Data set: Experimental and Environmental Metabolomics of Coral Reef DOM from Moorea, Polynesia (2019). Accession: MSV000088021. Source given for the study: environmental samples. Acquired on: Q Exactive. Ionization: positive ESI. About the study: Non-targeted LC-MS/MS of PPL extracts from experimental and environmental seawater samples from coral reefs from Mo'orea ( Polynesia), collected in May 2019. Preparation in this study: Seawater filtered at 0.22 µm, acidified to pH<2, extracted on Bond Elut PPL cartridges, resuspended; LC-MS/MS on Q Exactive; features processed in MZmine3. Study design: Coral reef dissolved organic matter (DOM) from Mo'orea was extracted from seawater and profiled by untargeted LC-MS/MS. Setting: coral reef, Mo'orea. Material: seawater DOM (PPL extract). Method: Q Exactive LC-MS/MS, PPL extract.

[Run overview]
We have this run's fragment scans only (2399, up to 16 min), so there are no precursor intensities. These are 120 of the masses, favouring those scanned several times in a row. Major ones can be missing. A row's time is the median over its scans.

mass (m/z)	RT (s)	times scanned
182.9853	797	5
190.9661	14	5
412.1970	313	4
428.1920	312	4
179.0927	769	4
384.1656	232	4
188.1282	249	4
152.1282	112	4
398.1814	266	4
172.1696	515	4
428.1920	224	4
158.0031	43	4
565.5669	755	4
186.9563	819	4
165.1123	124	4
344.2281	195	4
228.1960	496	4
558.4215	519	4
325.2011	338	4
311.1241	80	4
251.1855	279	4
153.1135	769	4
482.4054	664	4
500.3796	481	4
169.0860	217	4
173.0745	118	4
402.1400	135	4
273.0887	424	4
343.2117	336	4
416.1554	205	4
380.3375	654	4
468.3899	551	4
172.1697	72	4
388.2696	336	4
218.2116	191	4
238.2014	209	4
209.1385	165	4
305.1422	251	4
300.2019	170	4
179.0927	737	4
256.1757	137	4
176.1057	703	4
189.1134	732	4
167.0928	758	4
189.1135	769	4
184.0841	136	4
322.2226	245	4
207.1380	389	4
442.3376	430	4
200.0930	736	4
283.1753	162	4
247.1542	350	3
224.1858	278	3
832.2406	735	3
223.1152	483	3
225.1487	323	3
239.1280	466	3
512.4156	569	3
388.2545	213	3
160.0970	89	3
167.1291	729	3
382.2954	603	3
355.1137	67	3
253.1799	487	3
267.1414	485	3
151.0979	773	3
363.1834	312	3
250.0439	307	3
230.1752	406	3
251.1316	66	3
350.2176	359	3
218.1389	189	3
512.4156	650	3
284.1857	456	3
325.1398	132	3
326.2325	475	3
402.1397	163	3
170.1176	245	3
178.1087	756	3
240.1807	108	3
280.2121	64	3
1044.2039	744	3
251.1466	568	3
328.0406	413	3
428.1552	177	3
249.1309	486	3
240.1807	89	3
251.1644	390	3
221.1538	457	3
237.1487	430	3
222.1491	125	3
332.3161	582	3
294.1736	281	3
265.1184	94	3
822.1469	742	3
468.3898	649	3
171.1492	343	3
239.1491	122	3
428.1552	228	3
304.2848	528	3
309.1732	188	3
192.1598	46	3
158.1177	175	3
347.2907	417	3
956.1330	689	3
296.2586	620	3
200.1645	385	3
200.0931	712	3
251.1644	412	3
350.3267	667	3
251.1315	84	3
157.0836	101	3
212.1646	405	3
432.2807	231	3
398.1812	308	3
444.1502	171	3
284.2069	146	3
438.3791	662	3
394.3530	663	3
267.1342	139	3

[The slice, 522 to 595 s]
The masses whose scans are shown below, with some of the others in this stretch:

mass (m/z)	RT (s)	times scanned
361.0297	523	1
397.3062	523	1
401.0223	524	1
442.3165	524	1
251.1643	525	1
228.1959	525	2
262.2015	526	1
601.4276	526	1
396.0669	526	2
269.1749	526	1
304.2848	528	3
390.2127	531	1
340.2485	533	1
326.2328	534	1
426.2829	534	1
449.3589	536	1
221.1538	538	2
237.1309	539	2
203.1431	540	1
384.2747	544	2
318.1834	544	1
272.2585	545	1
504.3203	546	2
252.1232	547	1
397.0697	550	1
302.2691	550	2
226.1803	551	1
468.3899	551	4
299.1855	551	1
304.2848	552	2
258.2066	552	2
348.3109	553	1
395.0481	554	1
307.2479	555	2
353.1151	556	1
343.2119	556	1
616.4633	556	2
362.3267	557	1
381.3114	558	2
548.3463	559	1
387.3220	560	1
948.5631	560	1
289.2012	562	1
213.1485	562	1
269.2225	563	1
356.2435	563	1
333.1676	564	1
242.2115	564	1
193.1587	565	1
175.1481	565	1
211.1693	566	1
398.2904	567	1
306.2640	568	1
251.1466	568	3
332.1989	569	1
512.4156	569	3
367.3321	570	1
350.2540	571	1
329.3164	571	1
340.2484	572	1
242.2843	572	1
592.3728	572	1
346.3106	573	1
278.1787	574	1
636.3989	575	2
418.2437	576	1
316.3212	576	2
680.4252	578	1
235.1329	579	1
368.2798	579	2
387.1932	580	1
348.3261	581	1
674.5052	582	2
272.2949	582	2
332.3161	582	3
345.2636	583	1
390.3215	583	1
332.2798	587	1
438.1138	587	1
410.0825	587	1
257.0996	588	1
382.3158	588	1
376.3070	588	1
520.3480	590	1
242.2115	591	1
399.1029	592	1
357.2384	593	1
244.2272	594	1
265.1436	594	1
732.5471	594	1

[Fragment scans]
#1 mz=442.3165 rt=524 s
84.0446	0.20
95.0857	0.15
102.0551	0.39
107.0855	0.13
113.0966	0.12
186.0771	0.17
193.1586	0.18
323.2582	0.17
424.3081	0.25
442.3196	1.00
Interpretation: Small ions: 113.0966 C7H13O+, 107.0855 C8H11+, 102.0551 C4H8NO2+, 95.0857 C7H11+, 84.0446 C4H6NO+. Commonly read as 84.0446 (glutamate or glutamine fragment), though other structures fit.

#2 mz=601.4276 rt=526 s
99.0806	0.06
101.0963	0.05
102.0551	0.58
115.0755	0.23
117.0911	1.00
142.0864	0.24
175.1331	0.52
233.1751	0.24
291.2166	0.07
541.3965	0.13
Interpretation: Small ions: 142.0864 C7H12NO2+, 117.0911 C6H13O2+, 115.0755 C6H11O2+, 102.0551 C4H8NO2+, 101.0963 C6H13O+, 99.0806 C6H11O+.

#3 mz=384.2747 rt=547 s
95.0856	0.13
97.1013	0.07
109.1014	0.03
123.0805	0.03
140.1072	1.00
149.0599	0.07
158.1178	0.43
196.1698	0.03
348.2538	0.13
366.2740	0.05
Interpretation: Likely formula C21H37NO5 ([M+H]+, ion C21H38NO5+).
Ranked candidates for C21H37NO5 [M+H]+: 0.12 O=C(O)CCCCCCCCCCCC(=O)NCC1CCC(C(=O)O)CC1 (in silico) | 0.88 other
Fragment ions: 95.0856 = C7H11+ | 97.1013 = C7H13+ | 140.1072 = C8H14NO+ | 149.0599 = C9H9O2+ | 158.1178 = C8H16NO2+ | 348.2538 = C21H34NO3+ (loss of 2 H2O)

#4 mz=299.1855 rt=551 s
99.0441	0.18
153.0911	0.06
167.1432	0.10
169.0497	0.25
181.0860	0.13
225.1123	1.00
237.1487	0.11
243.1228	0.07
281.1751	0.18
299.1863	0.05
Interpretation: Composition C16H27O5+; not identified further.
Fragment ions: 99.0441 = C5H7O2+ | 153.0911 = C9H13O2+ | 167.1432 = C11H19O+ | 169.0497 = C8H9O4+ | 181.0860 = C10H13O3+ | 225.1123 = C12H17O4+ (loss of C4H10O) | 237.1487 = C14H21O3+ (loss of C2H6O2) | 243.1228 = C12H19O5+ (loss of C4H8) | 281.1751 = C16H25O4+ (loss of H2O) | 299.1863 = precursor

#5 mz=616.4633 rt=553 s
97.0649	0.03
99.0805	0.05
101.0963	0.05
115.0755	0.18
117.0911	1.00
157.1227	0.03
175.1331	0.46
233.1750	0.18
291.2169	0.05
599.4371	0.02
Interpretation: PPG (10), CC(O)COC(C)COC(C)COC(C)COC(C)COC(C)COC(C)COC(C)COC(C)COC(C)CO or a close isomer (C30H62O11, [M+NH4]+). Likely class: Organooxygen compounds.
Ranked candidates for C30H62O11 [M+NH4]+: 0.48 PPG (10), CC(O)COC(C)COC(C)COC(C)COC(C)COC(C)COC(C)COC(C)COC(C)COC(C)CO | 0.10 CC(O)COC(C)COC(C)COC(C)COC(C)COCC(C)OCC(C)OCC(C)OCC(C)OCC(C)O | 0.42 other
Fragment ions: 99.0805 = C6H11O+ | 101.0963 = C6H13O+ | 115.0755 = C6H11O2+ | 117.0911 = C6H13O2+ | 175.1331 = C9H19O3+ | 233.1750 = C12H25O4+ | 291.2169 = C15H31O5+

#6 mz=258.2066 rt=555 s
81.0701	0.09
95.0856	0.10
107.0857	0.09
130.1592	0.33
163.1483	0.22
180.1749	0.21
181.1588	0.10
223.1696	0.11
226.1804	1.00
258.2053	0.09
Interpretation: Composition C14H28NO3+; not identified further.
Fragment ions: 81.0701 = C6H9+ | 95.0856 = C7H11+ | 107.0857 = C8H11+ | 130.1592 = C8H20N+ | 163.1483 = C12H19+ | 180.1749 = C12H22N+ (loss of C2H6O3) | 181.1588 = C12H21O+ (loss of C2H7NO2) | 223.1696 = C14H23O2+ (loss of H2O + NH3) | 226.1804 = C13H24NO2+ (loss of CH4O) | 258.2053 = precursor

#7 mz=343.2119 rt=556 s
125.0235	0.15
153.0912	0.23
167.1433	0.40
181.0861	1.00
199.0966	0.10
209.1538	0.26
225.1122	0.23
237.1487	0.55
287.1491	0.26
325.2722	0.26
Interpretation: Likely formula C18H30O6 ([M+H]+, ion C18H31O6+).
Fragment ions: 125.0235 = C6H5O3+ | 153.0912 = C9H13O2+ | 167.1433 = C11H19O+ | 181.0861 = C10H13O3+ | 199.0966 = C10H15O4+ | 209.1538 = C13H21O2+ | 225.1122 = C12H17O4+ | 237.1487 = C14H21O3+ | 287.1491 = C14H23O6+ (loss of C4H8)

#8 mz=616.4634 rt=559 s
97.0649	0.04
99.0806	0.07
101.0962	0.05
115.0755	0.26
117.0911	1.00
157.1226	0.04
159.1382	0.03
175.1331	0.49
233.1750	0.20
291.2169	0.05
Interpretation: PPG (10), CC(O)COC(C)COC(C)COC(C)COC(C)COC(C)COC(C)COC(C)COC(C)COC(C)CO or a close isomer (C30H62O11, [M+NH4]+). Likely class: Organooxygen compounds.
Ranked candidates for C30H62O11 [M+NH4]+: 0.48 PPG (10), CC(O)COC(C)COC(C)COC(C)COC(C)COC(C)COC(C)COC(C)COC(C)COC(C)CO | 0.10 CC(O)COC(C)COC(C)COC(C)COC(C)COCC(C)OCC(C)OCC(C)OCC(C)OCC(C)O | 0.42 other
Fragment ions: 99.0806 = C6H11O+ | 101.0962 = C6H13O+ | 115.0755 = C6H11O2+ | 117.0911 = C6H13O2+ | 175.1331 = C9H19O3+ | 233.1750 = C12H25O4+ | 291.2169 = C15H31O5+

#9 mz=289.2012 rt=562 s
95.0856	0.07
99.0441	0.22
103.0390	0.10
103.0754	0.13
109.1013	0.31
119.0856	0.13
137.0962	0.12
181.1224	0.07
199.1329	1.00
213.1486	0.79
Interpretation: Likely formula C15H28O5 ([M+H]+, ion C15H29O5+).
Fragment ions: 95.0856 = C7H11+ | 99.0441 = C5H7O2+ | 103.0390 = C4H7O3+ | 103.0754 = C5H11O2+ | 109.1013 = C8H13+ | 119.0856 = C9H11+ | 137.0962 = C9H13O+ | 199.1329 = C11H19O3+ (loss of C4H10O2) | 213.1486 = C12H21O3+ (loss of C3H8O2)

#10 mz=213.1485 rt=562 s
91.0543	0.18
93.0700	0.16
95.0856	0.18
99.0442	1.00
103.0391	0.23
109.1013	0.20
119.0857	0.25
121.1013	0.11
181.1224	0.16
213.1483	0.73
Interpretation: Composition C12H21O3+; not identified further.
Fragment ions: 91.0543 = C7H7+ | 93.0700 = C7H9+ | 95.0856 = C7H11+ | 99.0442 = C5H7O2+ | 103.0391 = C4H7O3+ | 109.1013 = C8H13+ | 119.0857 = C9H11+ | 121.1013 = C9H13+ (loss of C3H8O3) | 181.1224 = C11H17O2+ (loss of CH4O) | 213.1483 = precursor

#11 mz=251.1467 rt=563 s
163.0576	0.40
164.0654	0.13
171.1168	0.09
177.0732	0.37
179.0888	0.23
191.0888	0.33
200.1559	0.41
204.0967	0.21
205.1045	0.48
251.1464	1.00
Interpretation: Tentative composition C15H23OS+.
Fragment ions: 163.0576 = C10H11S+ (loss of C5H12O) | 164.0654 = C10H12S+• | 171.1168 = C13H15+ | 177.0732 = C11H13S+ (loss of C4H10O) | 179.0888 = C11H15S+ (loss of C4H8O) | 191.0888 = C12H15S+ (loss of C3H8O) | 200.1559 = C15H20+• | 204.0967 = C13H16S+• | 205.1045 = C13H17S+ (loss of C2H6O) | 251.1464 = precursor

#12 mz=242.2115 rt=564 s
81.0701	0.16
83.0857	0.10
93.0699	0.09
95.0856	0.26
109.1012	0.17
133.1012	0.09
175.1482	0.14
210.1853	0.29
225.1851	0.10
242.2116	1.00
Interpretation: Composition C14H28NO2+; not identified further.
Fragment ions: 81.0701 = C6H9+ | 83.0857 = C6H11+ | 93.0699 = C7H9+ | 95.0856 = C7H11+ | 109.1012 = C8H13+ | 133.1012 = C10H13+ | 175.1482 = C13H19+ | 210.1853 = C13H24NO+ (loss of CH4O) | 225.1851 = C14H25O2+ (loss of NH3) | 242.2116 = precursor

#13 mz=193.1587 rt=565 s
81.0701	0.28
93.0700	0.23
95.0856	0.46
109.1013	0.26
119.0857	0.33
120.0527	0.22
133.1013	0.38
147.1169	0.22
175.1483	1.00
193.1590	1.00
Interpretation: Composition C13H21O+; not identified further. May be an in-source fragment.
Fragment ions: 81.0701 = C6H9+ | 93.0700 = C7H9+ | 95.0856 = C7H11+ (loss of C6H10O) | 109.1013 = C8H13+ (loss of C5H8O) | 119.0857 = C9H11+ (loss of C4H10O) | 133.1013 = C10H13+ (loss of C3H8O) | 147.1169 = C11H15+ (loss of C2H6O) | 175.1483 = C13H19+ (loss of H2O) | 193.1590 = precursor

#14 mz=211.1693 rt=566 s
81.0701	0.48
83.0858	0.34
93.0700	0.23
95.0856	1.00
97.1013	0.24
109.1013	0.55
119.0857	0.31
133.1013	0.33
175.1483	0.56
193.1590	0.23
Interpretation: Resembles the [M+H-H2O]+ spectrum of 3-hydroxylauric acid (CCCCCCCCCC(O)CC(=O)O, m/z 199.1693); the precursor differs by +C. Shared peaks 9, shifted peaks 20. Ion formula C13H23O2+. The formula is firmer than the structure.
Fragment ions: 81.0701 = C6H9+ | 83.0858 = C6H11+ | 93.0700 = C7H9+ | 95.0856 = C7H11+ | 97.1013 = C7H13+ | 109.1013 = C8H13+ | 133.1013 = C10H13+ | 175.1483 = C13H19+ (loss of 2 H2O) | 193.1590 = C13H21O+ (loss of H2O)

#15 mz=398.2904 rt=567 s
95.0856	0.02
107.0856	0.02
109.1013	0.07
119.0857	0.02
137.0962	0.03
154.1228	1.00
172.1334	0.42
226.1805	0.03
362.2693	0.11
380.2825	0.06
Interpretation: Likely formula C22H39NO5 ([M+H]+, ion C22H40NO5+). Likely class: Fatty Acyls.
Ranked candidates for C22H39NO5 [M+H]+: 0.10 O=C(O)CCCCCCCCCCCC(=O)NCC1(CC(=O)O)CCCCC1 (in silico) | 0.90 other
Fragment ions: 109.1013 = C8H13+ | 154.1228 = C9H16NO+ | 172.1334 = C9H18NO2+ | 362.2693 = C22H36NO3+ (loss of 2 H2O)

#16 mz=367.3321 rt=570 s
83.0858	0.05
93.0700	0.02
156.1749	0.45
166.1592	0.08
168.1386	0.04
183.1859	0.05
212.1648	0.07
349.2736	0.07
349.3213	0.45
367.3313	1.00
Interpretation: Likely formula C22H42N2O2 ([M+H]+, ion C22H43N2O2+).
Ranked candidates: 0.09 O=C1CCCCCCCCCCC(=O)NCCCCCCCCCCN1 as [M+H]+ (in silico) | 0.09 1,13-diazacyclotetracosane-2,14-dione, O=C1CCCCCCCCCCNC(=O)CCCCCCCCCCN1 as [M+H]+ | 0.03 12-(10-aminodecylamino)-12-oxododecanoic acid, NCCCCCCCCCCNC(=O)CCCCCCCCCCC(=O)O as [M+H-H2O]+ | 0.79 other
Fragment ions: 83.0858 = C6H11+ | 93.0700 = C7H9+ | 156.1749 = C10H22N+ | 166.1592 = C11H20N+ | 168.1386 = C10H18NO+ | 183.1859 = C11H23N2+ | 212.1648 = C12H22NO2+ | 349.3213 = C22H41N2O+ (loss of H2O) | 367.3313 = precursor

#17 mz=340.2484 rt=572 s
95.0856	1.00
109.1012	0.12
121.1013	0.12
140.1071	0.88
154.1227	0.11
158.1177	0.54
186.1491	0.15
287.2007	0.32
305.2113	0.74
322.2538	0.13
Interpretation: Composition C19H34NO4+; not identified further.
Fragment ions: 95.0856 = C7H11+ | 109.1012 = C8H13+ | 121.1013 = C9H13+ | 154.1227 = C9H16NO+ | 158.1177 = C8H16NO2+ | 186.1491 = C10H20NO2+ | 287.2007 = C19H27O2+ (loss of 2 H2O + NH3) | 305.2113 = C19H29O3+ (loss of H2O + NH3)

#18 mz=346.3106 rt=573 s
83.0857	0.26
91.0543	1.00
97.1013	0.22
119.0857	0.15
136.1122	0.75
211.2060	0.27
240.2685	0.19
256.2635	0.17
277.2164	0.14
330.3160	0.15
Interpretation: Likely formula C23H39NO ([M+H]+, ion C23H40NO+).
Ranked candidates for C23H39NO [M+H]+: 0.12 CCCCCCCCCCCCCC(=O)NCCCc1ccccc1 (in silico) | 0.03 N-(2-phenylpropyl)tetradecanamide, CCCCCCCCCCCCCC(=O)NCC(C)c1ccccc1 | 0.85 other
Fragment ions: 83.0857 = C6H11+ | 91.0543 = C7H7+ | 97.1013 = C7H13+ | 119.0857 = C9H11+ | 136.1122 = C9H14N+ | 211.2060 = C14H27O+ | 240.2685 = C16H34N+ | 256.2635 = C16H34NO+ (loss of C7H6)

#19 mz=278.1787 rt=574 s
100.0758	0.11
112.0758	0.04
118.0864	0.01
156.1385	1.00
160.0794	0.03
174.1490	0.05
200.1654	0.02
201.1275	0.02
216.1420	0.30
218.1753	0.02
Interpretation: Likely formula C13H27NO3S ([M+H]+, ion C13H28NO3S+).
Ranked candidates for C13H27NO3S [M+H]+: 0.12 CCCCN(CCCC)C(=O)SCCOCCO (in silico) | 0.88 other
Fragment ions: 100.0758 = C5H10NO+ | 156.1385 = C9H18NO+ | 174.1490 = C9H20NO2+ | 216.1420 = C11H22NOS+ (loss of C2H6O2)

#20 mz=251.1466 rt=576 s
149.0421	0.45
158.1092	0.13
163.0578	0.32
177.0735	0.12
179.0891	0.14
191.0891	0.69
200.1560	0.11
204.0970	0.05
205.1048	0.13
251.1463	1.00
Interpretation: Composition C15H23OS+; not identified further.
Fragment ions: 149.0421 = C9H9S+ | 158.1092 = C12H14+• | 163.0578 = C10H11S+ (loss of C5H12O) | 177.0735 = C11H13S+ (loss of C4H10O) | 179.0891 = C11H15S+ (loss of C4H8O) | 191.0891 = C12H15S+ (loss of C3H8O) | 200.1560 = C15H20+• | 205.1048 = C13H17S+ (loss of C2H6O) | 251.1463 = precursor

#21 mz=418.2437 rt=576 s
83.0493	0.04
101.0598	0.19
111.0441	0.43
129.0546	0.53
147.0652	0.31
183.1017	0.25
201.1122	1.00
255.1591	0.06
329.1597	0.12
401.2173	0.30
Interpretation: Level 3: C20H32O8 | [M+NH4]+ | (AA-BD)2 cylic or isomer | O=C1CCCCC(=O)OCCCCOC(=O)CCCCC(=O)OCCCCO1.
Fragment ions: 83.0493 = C5H7O+ | 101.0598 = C5H9O2+ | 111.0441 = C6H7O2+ | 129.0546 = C6H9O3+ | 147.0652 = C6H11O4+ | 183.1017 = C10H15O3+ | 201.1122 = C10H17O4+ | 255.1591 = C14H23O4+ | 401.2173 = C20H33O8+ (loss of NH3)

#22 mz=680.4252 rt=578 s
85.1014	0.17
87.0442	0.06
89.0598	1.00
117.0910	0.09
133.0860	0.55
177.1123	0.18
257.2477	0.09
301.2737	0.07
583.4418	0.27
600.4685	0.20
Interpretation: [M+NH4]+ of C30H62O13S; a weak lead is CCCCCCCCCCCCOCCOCCOCCOCCOCCOCCOCCOCCOCCOS(=O)(=O)O or something close to it. Likely class: Organic sulfuric acids and derivatives.
Fragment ions: 85.1014 = C6H13+ | 87.0442 = C4H7O2+ | 89.0598 = C4H9O2+ | 117.0910 = C6H13O2+ | 133.0860 = C6H13O3+ | 177.1123 = C8H17O4+ | 257.2477 = C16H33O2+ | 301.2737 = C18H37O3+ | 583.4418 = C30H63O10+ (loss of H3NO3S)

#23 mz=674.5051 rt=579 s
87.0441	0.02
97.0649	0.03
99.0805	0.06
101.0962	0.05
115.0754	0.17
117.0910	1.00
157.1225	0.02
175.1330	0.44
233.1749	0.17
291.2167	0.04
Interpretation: [M+NH4]+ of C33H68O12, probably PPG (11), CC(O)COC(C)COC(C)COC(C)COC(C)COC(C)COC(C)COC(C)COC(C)COC(C)COC(C)CO. Likely class: Organooxygen compounds.
Ranked candidates for C33H68O12 [M+NH4]+: 0.71 PPG (11), CC(O)COC(C)COC(C)COC(C)COC(C)COC(C)COC(C)COC(C)COC(C)COC(C)COC(C)CO | 0.29 other
Fragment ions: 99.0805 = C6H11O+ | 101.0962 = C6H13O+ | 115.0754 = C6H11O2+ | 117.0910 = C6H13O2+ | 175.1330 = C9H19O3+ | 233.1749 = C12H25O4+

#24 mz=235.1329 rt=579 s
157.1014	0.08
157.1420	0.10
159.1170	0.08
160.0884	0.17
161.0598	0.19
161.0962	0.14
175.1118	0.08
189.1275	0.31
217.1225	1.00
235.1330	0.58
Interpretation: Likely formula C14H18O3 ([M+H]+, ion C14H19O3+).
Fragment ions: 157.1014 = C12H13+ (loss of C2H6O3) | 159.1170 = C12H15+ (loss of C2H4O3) | 160.0884 = C11H12O+• | 161.0598 = C10H9O2+ (loss of C4H10O) | 161.0962 = C11H13O+ (loss of C3H6O2) | 175.1118 = C12H15O+ (loss of C2H4O2) | 189.1275 = C13H17O+ (loss of CH2O2) | 217.1225 = C14H17O2+ (loss of H2O) | 235.1330 = precursor

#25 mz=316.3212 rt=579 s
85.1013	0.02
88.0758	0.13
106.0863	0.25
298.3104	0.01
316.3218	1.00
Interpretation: Composition C19H42NO2+; not identified further.
Fragment ions: 85.1013 = C6H13+ | 298.3104 = C19H40NO+ (loss of H2O) | 316.3218 = precursor

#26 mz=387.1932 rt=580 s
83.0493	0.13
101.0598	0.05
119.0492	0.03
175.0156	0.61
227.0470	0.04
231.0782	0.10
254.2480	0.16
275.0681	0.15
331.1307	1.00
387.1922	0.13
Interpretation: Likely formula C21H26N2O5 ([M+H]+, ion C21H27N2O5+).

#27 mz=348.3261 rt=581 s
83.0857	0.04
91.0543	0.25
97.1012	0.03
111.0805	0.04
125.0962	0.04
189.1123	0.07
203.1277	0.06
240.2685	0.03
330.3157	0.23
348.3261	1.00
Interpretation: Composition C23H42NO+; not identified further.
Fragment ions: 83.0857 = C6H11+ | 91.0543 = C7H7+ | 97.1012 = C7H13+ | 111.0805 = C7H11O+ | 125.0962 = C8H13O+ | 240.2685 = C16H34N+ | 330.3157 = C23H40N+ (loss of H2O) | 348.3261 = precursor

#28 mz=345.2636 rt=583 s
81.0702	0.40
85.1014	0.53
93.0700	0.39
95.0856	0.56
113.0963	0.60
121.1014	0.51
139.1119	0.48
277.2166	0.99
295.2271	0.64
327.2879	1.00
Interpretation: Composition C19H37O5+; not identified further. Likely class: Fatty Acyls.
Fragment ions: 81.0702 = C6H9+ | 85.1014 = C6H13+ | 93.0700 = C7H9+ | 95.0856 = C7H11+ | 113.0963 = C7H13O+ | 121.1014 = C9H13+ | 139.1119 = C9H15O+ | 277.2166 = C18H29O2+ | 295.2271 = C18H31O3+

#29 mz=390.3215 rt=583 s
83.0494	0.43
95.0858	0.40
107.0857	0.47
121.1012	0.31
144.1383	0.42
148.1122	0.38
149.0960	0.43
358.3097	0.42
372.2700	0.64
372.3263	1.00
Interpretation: Tentative composition C21H44NO5+. A better scan would help confirm this.
Fragment ions: 83.0494 = C5H7O+ | 95.0858 = C7H11+ | 107.0857 = C8H11+ | 121.1012 = C9H13+ | 149.0960 = C10H13O+

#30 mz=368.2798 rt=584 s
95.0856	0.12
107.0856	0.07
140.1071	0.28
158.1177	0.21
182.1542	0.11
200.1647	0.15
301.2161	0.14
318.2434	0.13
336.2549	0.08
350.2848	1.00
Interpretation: Composition C21H38NO4+; not identified further.
Fragment ions: 95.0856 = C7H11+ | 107.0856 = C8H11+ | 140.1071 = C8H14NO+ | 158.1177 = C8H16NO2+ | 182.1542 = C11H20NO+ | 200.1647 = C11H22NO2+ | 301.2161 = C20H29O2+ | 318.2434 = C20H32NO2+

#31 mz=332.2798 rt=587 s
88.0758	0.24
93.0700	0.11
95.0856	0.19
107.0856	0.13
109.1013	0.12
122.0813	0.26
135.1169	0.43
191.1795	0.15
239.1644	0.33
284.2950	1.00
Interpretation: Tentative composition C18H38NO4+.
Fragment ions: 93.0700 = C7H9+ | 95.0856 = C7H11+ | 107.0856 = C8H11+ | 109.1013 = C8H13+ | 135.1169 = C10H15+

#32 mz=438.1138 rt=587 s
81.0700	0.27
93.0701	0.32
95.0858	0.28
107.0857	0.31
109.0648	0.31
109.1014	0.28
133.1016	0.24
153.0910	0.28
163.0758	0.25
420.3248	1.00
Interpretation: Small ions: 133.1016 C10H13+, 109.1014 C8H13+, 109.0648 C7H9O+, 107.0857 C8H11+, 95.0858 C7H11+, 93.0701 C7H9+, 81.0700 C6H9+.

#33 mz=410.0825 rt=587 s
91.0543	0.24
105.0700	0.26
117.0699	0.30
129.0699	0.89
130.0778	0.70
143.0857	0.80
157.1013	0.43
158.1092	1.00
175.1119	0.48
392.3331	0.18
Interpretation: Small ions: 157.1013 C12H13+, 143.0857 C11H11+, 129.0699 C10H9+, 117.0699 C9H9+, 105.0700 C8H9+, 91.0543 C7H7+. Commonly read as 91.0543 (benzyl or tropylium), though other structures fit. Formula candidates: C22H18Cl2N3O+ 0.32; C12H22NNaO11P+ 0.11; C19H21ClNO5S+ 0.09.

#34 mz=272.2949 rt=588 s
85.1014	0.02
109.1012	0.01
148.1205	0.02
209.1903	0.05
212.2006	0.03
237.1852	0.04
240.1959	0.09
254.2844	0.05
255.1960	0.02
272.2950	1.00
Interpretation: Composition C17H38NO+; not identified further. A better scan would help confirm this.

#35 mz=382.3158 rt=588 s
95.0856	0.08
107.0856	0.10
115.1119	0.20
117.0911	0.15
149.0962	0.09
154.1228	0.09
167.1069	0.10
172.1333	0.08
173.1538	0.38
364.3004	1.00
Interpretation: Small ions: 173.1538 C10H21O2+, 172.1333 C9H18NO2+, 167.1069 C10H15O2+, 154.1228 C9H16NO+, 149.0962 C10H13O+, 117.0911 C6H13O2+, 115.1119 C7H15O+, 107.0856 C8H11+, 95.0856 C7H11+.

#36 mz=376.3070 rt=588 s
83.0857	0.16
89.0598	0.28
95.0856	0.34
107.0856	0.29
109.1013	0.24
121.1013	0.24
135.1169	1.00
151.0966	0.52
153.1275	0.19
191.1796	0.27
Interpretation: Small ions: 153.1275 C10H17O+, 151.0966 C6H15O4+, 135.1169 C10H15+, 121.1013 C9H13+, 109.1013 C8H13+, 107.0856 C8H11+, 95.0856 C7H11+, 89.0598 C4H9O2+, 83.0857 C6H11+. Commonly read as 89.0598 (polyethylene glycol unit), though other structures fit. Formula candidates: C20H42NO5+ 0.30.

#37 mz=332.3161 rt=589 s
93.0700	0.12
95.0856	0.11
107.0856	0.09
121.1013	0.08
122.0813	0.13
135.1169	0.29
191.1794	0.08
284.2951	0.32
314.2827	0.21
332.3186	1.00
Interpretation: Formula candidates: C19H42NO3+ 0.59. Under C19H42NO3+: assigned product ions: 284.2951 C18H38NO+, 135.1169 C10H15+, 122.0813 C4H12NO3+, 121.1013 C9H13+, 107.0856 C8H11+, 95.0856 C7H11+, 93.0700 C7H9+.

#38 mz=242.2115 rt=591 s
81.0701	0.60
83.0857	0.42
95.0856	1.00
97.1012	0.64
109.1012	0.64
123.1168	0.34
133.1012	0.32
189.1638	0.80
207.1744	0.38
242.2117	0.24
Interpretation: Composition C14H28NO2+; not identified further.
Fragment ions: 81.0701 = C6H9+ | 83.0857 = C6H11+ | 95.0856 = C7H11+ | 97.1012 = C7H13+ | 109.1012 = C8H13+ | 123.1168 = C9H15+ | 133.1012 = C10H13+ | 189.1638 = C14H21+ (loss of 2 H2O + NH3) | 207.1744 = C14H23O+ (loss of H2O + NH3) | 242.2117 = precursor

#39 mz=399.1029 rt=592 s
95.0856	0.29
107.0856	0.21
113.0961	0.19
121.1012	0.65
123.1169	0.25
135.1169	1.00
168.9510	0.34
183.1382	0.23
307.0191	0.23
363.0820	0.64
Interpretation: Neutral losses: 2 H2O to 363.0820. Formula candidates: C16H19N2O10+ 0.68. If right, neutral C16H18N2O10, [M+H]+. Under C16H19N2O10+: peaks explained: 363.0820 C16H15N2O8+, 135.1169 C10H15+, 123.1169 C9H15+, 121.1012 C9H13+, 113.0961 C7H13O+, 107.0856 C8H11+, 95.0856 C7H11+.

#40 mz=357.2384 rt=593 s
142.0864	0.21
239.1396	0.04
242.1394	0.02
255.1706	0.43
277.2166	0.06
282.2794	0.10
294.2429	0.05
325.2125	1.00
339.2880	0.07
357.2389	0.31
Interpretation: Likely formula C18H32N2O5 ([M+H]+, ion C18H33N2O5+).
Fragment ions: 142.0864 = C7H12NO2+ | 255.1706 = C13H23N2O3+ | 325.2125 = C17H29N2O4+ (loss of CH4O) | 357.2389 = precursor

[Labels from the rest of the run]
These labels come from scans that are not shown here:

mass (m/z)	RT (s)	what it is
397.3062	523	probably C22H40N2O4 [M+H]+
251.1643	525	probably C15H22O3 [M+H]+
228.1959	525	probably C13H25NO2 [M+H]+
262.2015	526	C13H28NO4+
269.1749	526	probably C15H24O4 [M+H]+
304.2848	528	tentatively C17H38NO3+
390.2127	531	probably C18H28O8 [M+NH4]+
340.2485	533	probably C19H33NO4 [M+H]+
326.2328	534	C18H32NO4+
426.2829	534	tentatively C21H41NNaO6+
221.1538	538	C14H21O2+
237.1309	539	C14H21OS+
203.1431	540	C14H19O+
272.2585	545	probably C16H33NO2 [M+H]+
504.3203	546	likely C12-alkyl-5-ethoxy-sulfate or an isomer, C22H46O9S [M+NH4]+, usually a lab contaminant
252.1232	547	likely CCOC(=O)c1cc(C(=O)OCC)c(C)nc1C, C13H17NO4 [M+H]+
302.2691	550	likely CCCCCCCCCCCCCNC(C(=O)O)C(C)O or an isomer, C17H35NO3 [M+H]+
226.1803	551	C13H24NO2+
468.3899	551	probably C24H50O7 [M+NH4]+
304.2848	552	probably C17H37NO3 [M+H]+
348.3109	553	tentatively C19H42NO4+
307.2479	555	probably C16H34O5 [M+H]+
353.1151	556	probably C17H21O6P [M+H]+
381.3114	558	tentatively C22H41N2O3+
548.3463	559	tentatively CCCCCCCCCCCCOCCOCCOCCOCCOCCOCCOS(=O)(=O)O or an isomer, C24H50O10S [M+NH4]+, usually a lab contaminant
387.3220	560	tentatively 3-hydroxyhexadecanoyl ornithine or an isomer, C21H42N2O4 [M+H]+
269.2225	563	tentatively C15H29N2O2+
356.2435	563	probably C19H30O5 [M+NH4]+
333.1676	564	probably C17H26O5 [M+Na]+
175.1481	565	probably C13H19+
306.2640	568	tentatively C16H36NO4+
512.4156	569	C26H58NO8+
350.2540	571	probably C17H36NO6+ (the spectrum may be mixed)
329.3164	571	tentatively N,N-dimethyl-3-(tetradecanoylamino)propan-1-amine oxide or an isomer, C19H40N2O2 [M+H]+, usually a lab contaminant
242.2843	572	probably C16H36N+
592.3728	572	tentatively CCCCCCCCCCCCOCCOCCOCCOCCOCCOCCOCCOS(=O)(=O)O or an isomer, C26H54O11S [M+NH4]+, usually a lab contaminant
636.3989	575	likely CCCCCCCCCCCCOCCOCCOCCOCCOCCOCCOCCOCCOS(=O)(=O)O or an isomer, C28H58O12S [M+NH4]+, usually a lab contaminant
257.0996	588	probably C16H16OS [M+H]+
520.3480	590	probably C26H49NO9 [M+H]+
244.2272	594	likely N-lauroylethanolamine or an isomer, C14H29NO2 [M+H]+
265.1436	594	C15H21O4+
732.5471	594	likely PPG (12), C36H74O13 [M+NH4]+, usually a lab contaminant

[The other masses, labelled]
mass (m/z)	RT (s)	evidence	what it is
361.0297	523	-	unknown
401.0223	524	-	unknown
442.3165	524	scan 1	unknown
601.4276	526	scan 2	unknown
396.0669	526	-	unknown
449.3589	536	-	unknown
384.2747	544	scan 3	probably C21H37NO5 [M+H]+
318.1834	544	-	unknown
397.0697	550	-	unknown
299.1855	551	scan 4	C16H27O5+
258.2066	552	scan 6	C14H28NO3+
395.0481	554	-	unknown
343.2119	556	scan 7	probably C18H30O6 [M+H]+
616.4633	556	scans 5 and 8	PPG (10) or an isomer, C30H62O11 [M+NH4]+, usually a lab contaminant
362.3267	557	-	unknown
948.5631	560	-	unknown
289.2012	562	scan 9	probably C15H28O5 [M+H]+
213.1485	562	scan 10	C12H21O3+
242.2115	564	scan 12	C14H28NO2+
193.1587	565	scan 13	C13H21O+
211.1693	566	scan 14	C13H23O2+
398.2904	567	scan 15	probably C22H39NO5 [M+H]+
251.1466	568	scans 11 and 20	tentatively C15H23OS+
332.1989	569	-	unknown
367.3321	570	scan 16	probably C22H42N2O2 [M+H]+
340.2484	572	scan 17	C19H34NO4+
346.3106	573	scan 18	probably C23H39NO [M+H]+
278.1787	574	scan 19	probably C13H27NO3S [M+H]+
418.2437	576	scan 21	tentatively (AA-BD)2 cylic or an isomer, C20H32O8 [M+NH4]+, usually a lab contaminant
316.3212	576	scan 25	C19H42NO2+
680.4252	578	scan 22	tentatively CCCCCCCCCCCCOCCOCCOCCOCCOCCOCCOCCOCCOCCOS(=O)(=O)O or an isomer, C30H62O13S [M+NH4]+, usually a lab contaminant
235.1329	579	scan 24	probably C14H18O3 [M+H]+
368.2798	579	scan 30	C21H38NO4+
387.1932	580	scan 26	probably C21H26N2O5 [M+H]+
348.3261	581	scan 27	C23H42NO+
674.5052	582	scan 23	likely PPG (11), C33H68O12 [M+NH4]+, usually a lab contaminant
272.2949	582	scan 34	probably C17H38NO+
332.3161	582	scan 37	unknown
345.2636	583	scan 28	C19H37O5+
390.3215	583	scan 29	tentatively C21H44NO5+
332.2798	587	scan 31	tentatively C18H38NO4+
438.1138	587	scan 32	unknown
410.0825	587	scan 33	unknown
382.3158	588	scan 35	unknown
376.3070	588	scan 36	unknown
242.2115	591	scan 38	C14H28NO2+
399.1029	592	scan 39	unknown
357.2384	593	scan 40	probably C18H32N2O5 [M+H]+